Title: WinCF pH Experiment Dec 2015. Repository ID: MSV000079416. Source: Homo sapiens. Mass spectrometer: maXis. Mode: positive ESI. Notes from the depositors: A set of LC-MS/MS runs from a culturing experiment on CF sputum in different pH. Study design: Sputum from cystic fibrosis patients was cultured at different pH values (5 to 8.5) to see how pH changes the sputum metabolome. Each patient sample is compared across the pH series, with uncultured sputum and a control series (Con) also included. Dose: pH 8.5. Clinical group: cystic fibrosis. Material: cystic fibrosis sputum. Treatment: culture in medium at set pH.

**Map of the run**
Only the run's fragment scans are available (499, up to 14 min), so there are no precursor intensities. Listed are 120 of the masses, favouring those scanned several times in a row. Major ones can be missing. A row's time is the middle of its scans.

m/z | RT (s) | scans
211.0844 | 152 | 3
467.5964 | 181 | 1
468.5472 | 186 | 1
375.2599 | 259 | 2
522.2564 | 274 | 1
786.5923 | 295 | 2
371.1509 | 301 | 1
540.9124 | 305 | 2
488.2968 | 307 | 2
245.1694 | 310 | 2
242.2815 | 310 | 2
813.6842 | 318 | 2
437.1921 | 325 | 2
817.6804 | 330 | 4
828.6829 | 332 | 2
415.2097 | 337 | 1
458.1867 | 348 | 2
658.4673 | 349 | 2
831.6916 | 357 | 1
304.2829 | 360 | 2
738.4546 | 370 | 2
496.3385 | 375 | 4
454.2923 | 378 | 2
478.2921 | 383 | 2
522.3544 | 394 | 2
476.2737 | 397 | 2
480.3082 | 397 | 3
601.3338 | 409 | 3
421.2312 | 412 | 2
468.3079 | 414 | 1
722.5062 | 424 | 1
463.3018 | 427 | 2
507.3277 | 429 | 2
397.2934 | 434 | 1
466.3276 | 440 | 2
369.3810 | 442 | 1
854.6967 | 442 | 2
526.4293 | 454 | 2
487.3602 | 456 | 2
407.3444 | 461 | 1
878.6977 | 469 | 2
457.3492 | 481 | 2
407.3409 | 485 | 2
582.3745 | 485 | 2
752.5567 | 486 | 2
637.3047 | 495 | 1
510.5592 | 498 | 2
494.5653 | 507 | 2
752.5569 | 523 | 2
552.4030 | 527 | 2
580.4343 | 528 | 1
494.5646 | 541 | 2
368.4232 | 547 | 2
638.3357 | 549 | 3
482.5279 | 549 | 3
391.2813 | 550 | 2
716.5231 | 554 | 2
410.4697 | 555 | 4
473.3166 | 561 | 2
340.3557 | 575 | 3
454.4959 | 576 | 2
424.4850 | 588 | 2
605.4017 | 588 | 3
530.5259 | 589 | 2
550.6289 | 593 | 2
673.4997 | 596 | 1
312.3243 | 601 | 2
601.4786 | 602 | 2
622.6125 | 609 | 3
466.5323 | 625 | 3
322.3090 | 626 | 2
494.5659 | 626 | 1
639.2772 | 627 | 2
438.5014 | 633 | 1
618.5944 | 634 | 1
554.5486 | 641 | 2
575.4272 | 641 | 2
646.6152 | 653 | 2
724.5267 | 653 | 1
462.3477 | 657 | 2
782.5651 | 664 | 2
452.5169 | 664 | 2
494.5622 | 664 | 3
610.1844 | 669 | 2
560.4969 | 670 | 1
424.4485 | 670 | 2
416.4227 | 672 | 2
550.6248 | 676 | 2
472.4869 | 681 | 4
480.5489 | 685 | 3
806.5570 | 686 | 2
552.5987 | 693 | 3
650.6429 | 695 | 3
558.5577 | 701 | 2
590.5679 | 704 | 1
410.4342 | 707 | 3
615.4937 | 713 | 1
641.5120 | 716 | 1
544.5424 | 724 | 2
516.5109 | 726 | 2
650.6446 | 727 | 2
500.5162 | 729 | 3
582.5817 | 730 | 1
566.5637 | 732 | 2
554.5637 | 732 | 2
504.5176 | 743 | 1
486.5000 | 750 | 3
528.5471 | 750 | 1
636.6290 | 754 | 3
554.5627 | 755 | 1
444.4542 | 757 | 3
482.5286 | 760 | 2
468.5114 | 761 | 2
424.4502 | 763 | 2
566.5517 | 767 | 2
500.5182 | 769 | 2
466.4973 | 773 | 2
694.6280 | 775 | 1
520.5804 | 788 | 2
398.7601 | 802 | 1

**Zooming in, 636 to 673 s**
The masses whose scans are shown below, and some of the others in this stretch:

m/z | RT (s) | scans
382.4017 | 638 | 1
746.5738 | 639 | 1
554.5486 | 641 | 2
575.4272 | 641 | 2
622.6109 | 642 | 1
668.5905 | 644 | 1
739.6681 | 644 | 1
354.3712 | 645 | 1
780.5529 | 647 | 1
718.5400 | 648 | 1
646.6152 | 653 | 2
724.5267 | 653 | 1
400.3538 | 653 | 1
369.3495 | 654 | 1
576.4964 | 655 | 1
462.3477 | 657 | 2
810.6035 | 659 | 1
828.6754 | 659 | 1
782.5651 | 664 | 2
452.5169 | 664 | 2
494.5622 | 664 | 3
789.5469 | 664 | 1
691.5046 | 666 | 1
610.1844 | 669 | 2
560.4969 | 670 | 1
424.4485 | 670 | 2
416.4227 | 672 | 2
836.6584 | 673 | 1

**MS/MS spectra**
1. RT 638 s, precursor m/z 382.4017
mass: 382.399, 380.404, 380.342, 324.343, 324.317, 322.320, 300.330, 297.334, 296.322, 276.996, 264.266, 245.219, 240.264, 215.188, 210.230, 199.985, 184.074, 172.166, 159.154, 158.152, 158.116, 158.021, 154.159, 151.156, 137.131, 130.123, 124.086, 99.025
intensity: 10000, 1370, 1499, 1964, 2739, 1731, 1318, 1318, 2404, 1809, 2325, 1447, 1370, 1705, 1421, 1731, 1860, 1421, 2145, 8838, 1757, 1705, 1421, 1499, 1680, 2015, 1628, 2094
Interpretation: Small ions: 154.159 C10H20N+, 130.123 C7H16NO+.

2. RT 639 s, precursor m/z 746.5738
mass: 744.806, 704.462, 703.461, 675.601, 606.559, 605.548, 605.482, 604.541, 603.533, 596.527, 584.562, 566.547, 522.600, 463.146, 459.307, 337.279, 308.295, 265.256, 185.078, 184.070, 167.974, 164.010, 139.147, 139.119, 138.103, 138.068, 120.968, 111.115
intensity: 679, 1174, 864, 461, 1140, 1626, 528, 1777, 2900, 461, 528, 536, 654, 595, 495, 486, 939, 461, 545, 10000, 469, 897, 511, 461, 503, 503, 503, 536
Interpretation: Small ions: 139.147 C10H19+, 111.115 C8H15+.

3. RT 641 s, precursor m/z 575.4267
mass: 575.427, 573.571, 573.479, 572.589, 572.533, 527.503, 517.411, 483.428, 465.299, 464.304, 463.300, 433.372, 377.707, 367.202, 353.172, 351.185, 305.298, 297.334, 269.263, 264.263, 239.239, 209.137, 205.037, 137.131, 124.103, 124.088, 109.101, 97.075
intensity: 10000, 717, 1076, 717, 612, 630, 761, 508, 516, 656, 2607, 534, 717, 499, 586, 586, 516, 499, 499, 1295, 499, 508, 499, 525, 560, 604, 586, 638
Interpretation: Small ions: 109.101 C8H13+, 97.075 C5H9N2+.

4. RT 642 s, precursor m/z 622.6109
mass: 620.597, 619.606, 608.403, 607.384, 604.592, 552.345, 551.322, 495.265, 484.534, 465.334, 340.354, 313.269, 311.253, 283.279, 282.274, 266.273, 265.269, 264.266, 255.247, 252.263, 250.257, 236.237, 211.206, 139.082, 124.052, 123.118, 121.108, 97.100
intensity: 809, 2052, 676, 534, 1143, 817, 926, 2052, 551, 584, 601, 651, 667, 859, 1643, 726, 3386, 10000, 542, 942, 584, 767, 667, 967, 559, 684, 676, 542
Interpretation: C40H80NO3+; most likely C40H79NO3 as [M+H]+. No structure assigned.

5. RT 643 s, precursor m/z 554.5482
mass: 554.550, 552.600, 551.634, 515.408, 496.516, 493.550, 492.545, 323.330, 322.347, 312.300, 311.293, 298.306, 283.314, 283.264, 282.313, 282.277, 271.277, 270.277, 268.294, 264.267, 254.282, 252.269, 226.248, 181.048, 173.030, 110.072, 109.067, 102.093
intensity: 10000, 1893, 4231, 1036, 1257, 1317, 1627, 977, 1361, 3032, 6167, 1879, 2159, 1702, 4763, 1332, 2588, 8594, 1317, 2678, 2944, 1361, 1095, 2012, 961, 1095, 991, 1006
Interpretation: Ion formula probably C35H72NO3+. Confidence 0.60.
Annotated peaks: 252.269: C17H34N+; 254.282: C17H36N+; 264.267: C18H34N+; 270.277: C17H36NO+; 282.277: C18H36NO+; 282.313: C19H40N+; 283.264: C18H35O2+; 311.293: C20H39O2+; 322.347: C22H44N+; 323.330: C22H43O+; 492.545: C34H70N+; 554.550: C35H72NO3+ (precursor)

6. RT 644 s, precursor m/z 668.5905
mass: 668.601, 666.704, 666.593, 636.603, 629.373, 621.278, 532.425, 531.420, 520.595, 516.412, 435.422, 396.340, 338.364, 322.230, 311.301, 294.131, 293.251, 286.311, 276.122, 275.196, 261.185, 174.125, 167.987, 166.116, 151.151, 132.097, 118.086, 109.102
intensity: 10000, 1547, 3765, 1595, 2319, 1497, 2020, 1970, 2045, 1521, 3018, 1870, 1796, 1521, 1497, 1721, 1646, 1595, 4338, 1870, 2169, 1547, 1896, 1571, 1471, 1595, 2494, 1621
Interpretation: Ion formula probably C42H79NNaO3+. Another ion of the same compound would help confirm this.

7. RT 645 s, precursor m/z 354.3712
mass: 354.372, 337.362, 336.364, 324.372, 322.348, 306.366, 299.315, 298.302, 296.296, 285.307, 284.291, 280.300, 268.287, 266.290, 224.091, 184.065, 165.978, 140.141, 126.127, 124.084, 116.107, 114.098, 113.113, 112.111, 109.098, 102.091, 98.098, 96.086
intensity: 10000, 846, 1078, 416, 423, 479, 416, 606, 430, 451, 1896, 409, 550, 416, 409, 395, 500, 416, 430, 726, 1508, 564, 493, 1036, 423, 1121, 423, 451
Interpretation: Ion formula probably C23H48NO+.

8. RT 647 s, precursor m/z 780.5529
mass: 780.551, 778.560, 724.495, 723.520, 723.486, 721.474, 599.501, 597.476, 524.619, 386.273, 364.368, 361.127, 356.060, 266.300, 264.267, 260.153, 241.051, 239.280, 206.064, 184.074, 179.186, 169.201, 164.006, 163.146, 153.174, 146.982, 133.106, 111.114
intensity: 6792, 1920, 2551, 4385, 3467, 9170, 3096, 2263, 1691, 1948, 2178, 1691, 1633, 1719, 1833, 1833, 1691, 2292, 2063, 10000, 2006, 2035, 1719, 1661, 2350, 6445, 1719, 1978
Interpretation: Tentatively the lipid PC 36:4;O (C44H80NO9P, [M+H-H2O]+). Confidence 0.58.
Annotated peaks: 264.267: C18H34N+; 599.501: C39H67O4+; 721.474: C41H70O8P+; 723.520: C41H74NO7P+•; 780.551: C44H79NO8P+ (precursor)

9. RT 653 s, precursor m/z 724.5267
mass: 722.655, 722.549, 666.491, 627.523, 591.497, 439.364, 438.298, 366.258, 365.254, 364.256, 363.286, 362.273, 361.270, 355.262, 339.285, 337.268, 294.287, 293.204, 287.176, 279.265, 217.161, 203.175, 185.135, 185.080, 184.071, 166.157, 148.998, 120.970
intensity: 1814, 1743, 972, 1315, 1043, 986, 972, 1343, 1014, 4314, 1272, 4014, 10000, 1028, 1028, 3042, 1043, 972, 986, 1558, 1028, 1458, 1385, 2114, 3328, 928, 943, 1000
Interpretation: Ion formula probably C41H75NO7P+. This scan alone may not settle the call. Much of the strong signal is not assigned to this ion.

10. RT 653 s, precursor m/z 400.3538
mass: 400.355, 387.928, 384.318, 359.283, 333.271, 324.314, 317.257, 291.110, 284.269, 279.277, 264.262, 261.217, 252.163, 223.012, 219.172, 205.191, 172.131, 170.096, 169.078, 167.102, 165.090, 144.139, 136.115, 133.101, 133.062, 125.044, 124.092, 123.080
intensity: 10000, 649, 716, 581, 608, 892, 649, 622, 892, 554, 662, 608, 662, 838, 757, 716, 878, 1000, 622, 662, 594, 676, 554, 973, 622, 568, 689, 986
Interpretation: Ion formula probably C27H46NO+. This scan alone may not settle the call.

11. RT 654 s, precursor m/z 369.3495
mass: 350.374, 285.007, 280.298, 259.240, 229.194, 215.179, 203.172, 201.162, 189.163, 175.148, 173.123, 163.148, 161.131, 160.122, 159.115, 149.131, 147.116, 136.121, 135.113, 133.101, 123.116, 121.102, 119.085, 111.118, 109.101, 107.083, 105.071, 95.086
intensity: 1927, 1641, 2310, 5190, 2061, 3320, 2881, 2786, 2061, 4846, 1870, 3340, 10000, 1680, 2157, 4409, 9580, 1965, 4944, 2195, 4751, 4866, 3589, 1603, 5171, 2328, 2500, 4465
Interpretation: The ion is C27H45+. Confidence 0.99. Class: Steroids and steroid derivatives.
Annotated peaks: 95.086: C7H11+; 105.071: C8H9+; 109.101: C8H13+; 119.085: C9H11+; 123.116: C9H15+; 133.101: C10H13+; 147.116: C11H15+; 149.131: C11H17+; 159.115: C12H15+; 161.131: C12H17+; 163.148: C12H19+; 175.148: C13H19+; 189.163: C14H21+; 201.162: C15H21+; 215.179: C16H23+; 229.194: C17H25+; 259.240: C19H31+

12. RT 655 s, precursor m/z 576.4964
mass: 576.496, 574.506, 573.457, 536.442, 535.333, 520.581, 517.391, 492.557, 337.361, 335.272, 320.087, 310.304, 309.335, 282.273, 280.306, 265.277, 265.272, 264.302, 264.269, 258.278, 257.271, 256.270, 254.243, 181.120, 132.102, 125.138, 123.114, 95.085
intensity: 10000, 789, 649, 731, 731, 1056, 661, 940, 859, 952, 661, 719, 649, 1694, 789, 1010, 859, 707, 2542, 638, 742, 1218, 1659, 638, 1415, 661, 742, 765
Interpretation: Ion formula probably C34H67NNaO4+. Another ion of the same compound would help confirm this.

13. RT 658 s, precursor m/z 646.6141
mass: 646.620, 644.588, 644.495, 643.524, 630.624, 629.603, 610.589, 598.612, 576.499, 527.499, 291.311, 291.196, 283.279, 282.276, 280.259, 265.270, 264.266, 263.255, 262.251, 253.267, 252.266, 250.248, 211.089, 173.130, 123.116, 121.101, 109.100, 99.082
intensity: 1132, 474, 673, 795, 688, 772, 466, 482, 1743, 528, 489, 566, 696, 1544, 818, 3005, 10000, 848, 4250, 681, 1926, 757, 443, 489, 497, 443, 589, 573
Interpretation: Ion formula probably C42H80NO3+. This scan alone may not settle the call. Confidence 0.71.
Annotated peaks: 109.100: C8H13+; 121.101: C9H13+; 123.116: C9H15+; 252.266: C17H34N+; 262.251: C18H32N+; 264.266: C18H34N+; 291.196: C18H27O3+; 610.589: C42H76NO+

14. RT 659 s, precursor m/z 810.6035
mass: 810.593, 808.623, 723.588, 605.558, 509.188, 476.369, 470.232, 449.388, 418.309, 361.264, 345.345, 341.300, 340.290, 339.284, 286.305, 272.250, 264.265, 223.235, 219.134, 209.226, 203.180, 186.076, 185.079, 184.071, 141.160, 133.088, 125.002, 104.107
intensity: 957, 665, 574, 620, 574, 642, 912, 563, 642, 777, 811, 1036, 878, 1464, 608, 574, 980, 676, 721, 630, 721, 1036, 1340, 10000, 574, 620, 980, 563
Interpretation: Small ions: 104.107 C5H14NO+.

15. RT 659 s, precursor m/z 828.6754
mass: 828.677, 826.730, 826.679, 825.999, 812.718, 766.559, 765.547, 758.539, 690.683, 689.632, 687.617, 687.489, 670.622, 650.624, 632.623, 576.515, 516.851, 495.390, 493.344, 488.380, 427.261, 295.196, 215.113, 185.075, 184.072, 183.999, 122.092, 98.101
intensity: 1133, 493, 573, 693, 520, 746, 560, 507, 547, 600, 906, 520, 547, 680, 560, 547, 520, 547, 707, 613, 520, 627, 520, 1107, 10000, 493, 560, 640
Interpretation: ether phosphatidylcholine; PC O-40:2; C48H94NO7P; [M+H]+.
Annotated peaks: 183.999: C3H7NO6P+; 184.072: C5H15NO4P+; 650.624: C45H80NO+; 670.622: C41H85NO3P+; 828.677: C48H95NO7P+ (precursor)

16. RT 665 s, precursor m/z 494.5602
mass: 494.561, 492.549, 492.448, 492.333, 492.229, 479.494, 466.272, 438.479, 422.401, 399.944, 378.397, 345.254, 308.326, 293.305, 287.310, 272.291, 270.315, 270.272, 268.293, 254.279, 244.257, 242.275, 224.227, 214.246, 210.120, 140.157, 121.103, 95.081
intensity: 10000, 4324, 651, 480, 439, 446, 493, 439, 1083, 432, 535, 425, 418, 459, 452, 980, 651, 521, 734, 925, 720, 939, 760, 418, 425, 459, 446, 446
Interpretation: Ion formula probably C34H72N+. This scan alone may not settle the call.

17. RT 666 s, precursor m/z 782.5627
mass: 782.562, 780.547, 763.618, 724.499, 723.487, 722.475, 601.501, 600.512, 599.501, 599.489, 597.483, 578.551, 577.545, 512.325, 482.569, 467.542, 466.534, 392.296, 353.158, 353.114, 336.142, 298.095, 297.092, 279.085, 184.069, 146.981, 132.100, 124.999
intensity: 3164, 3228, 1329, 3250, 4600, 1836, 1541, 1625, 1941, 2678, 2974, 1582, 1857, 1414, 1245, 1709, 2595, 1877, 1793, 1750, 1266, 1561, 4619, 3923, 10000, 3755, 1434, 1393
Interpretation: Ion formula probably C44H81NO8P+.

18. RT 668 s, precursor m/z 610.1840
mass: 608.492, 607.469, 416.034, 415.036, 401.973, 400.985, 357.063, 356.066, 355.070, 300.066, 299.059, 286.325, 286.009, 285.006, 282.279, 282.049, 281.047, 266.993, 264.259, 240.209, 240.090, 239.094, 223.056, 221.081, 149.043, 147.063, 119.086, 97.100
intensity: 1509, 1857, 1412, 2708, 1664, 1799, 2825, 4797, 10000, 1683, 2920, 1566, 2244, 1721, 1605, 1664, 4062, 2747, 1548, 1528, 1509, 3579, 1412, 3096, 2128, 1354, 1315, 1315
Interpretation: Small ions: 119.086 C9H11+, 97.100 C7H13+.

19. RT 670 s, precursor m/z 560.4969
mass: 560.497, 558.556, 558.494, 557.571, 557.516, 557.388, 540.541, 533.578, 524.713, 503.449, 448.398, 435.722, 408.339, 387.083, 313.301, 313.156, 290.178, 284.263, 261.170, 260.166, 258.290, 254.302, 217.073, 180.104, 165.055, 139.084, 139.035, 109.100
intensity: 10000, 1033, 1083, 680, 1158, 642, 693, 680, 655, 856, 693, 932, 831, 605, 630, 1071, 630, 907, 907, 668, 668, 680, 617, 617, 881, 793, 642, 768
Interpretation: The ion is C34H67NNaO3+. Another ion of the same compound would help confirm this.

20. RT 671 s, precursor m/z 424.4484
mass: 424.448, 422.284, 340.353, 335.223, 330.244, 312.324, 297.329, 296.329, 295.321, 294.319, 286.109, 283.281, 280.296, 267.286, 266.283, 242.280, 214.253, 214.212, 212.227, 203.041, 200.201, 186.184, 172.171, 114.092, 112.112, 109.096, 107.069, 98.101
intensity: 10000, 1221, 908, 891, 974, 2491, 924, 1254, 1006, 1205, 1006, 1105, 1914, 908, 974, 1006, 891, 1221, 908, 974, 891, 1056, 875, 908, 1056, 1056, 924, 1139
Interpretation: Ion formula probably C28H58NO+.

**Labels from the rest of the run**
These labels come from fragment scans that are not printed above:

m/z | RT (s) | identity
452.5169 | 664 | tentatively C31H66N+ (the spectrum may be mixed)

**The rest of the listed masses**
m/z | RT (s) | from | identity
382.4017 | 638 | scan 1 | unknown
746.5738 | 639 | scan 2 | unknown
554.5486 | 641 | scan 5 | tentatively C35H72NO3+
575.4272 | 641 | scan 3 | unknown
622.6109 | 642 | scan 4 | probably C40H79NO3 [M+H]+
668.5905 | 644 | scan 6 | tentatively C42H79NNaO3+
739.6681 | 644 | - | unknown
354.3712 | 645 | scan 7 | tentatively C23H48NO+
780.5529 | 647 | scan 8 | tentatively PC 36:4;O, C44H80NO9P [M+H-H2O]+
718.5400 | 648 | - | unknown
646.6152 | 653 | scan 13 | tentatively C42H80NO3+
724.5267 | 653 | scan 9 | tentatively C41H75NO7P+ (the spectrum may be mixed)
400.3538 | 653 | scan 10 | tentatively C27H46NO+
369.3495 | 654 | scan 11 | C27H45+
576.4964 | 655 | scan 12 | tentatively C34H67NNaO4+
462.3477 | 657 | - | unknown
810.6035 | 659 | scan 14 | unknown
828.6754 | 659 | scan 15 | PC O-40:2, C48H94NO7P [M+H]+
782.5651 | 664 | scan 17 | tentatively C44H81NO8P+
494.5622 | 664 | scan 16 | tentatively C34H72N+
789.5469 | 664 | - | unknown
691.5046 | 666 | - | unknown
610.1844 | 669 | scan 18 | unknown
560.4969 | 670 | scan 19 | probably C34H67NNaO3+
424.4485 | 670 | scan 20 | tentatively C28H58NO+
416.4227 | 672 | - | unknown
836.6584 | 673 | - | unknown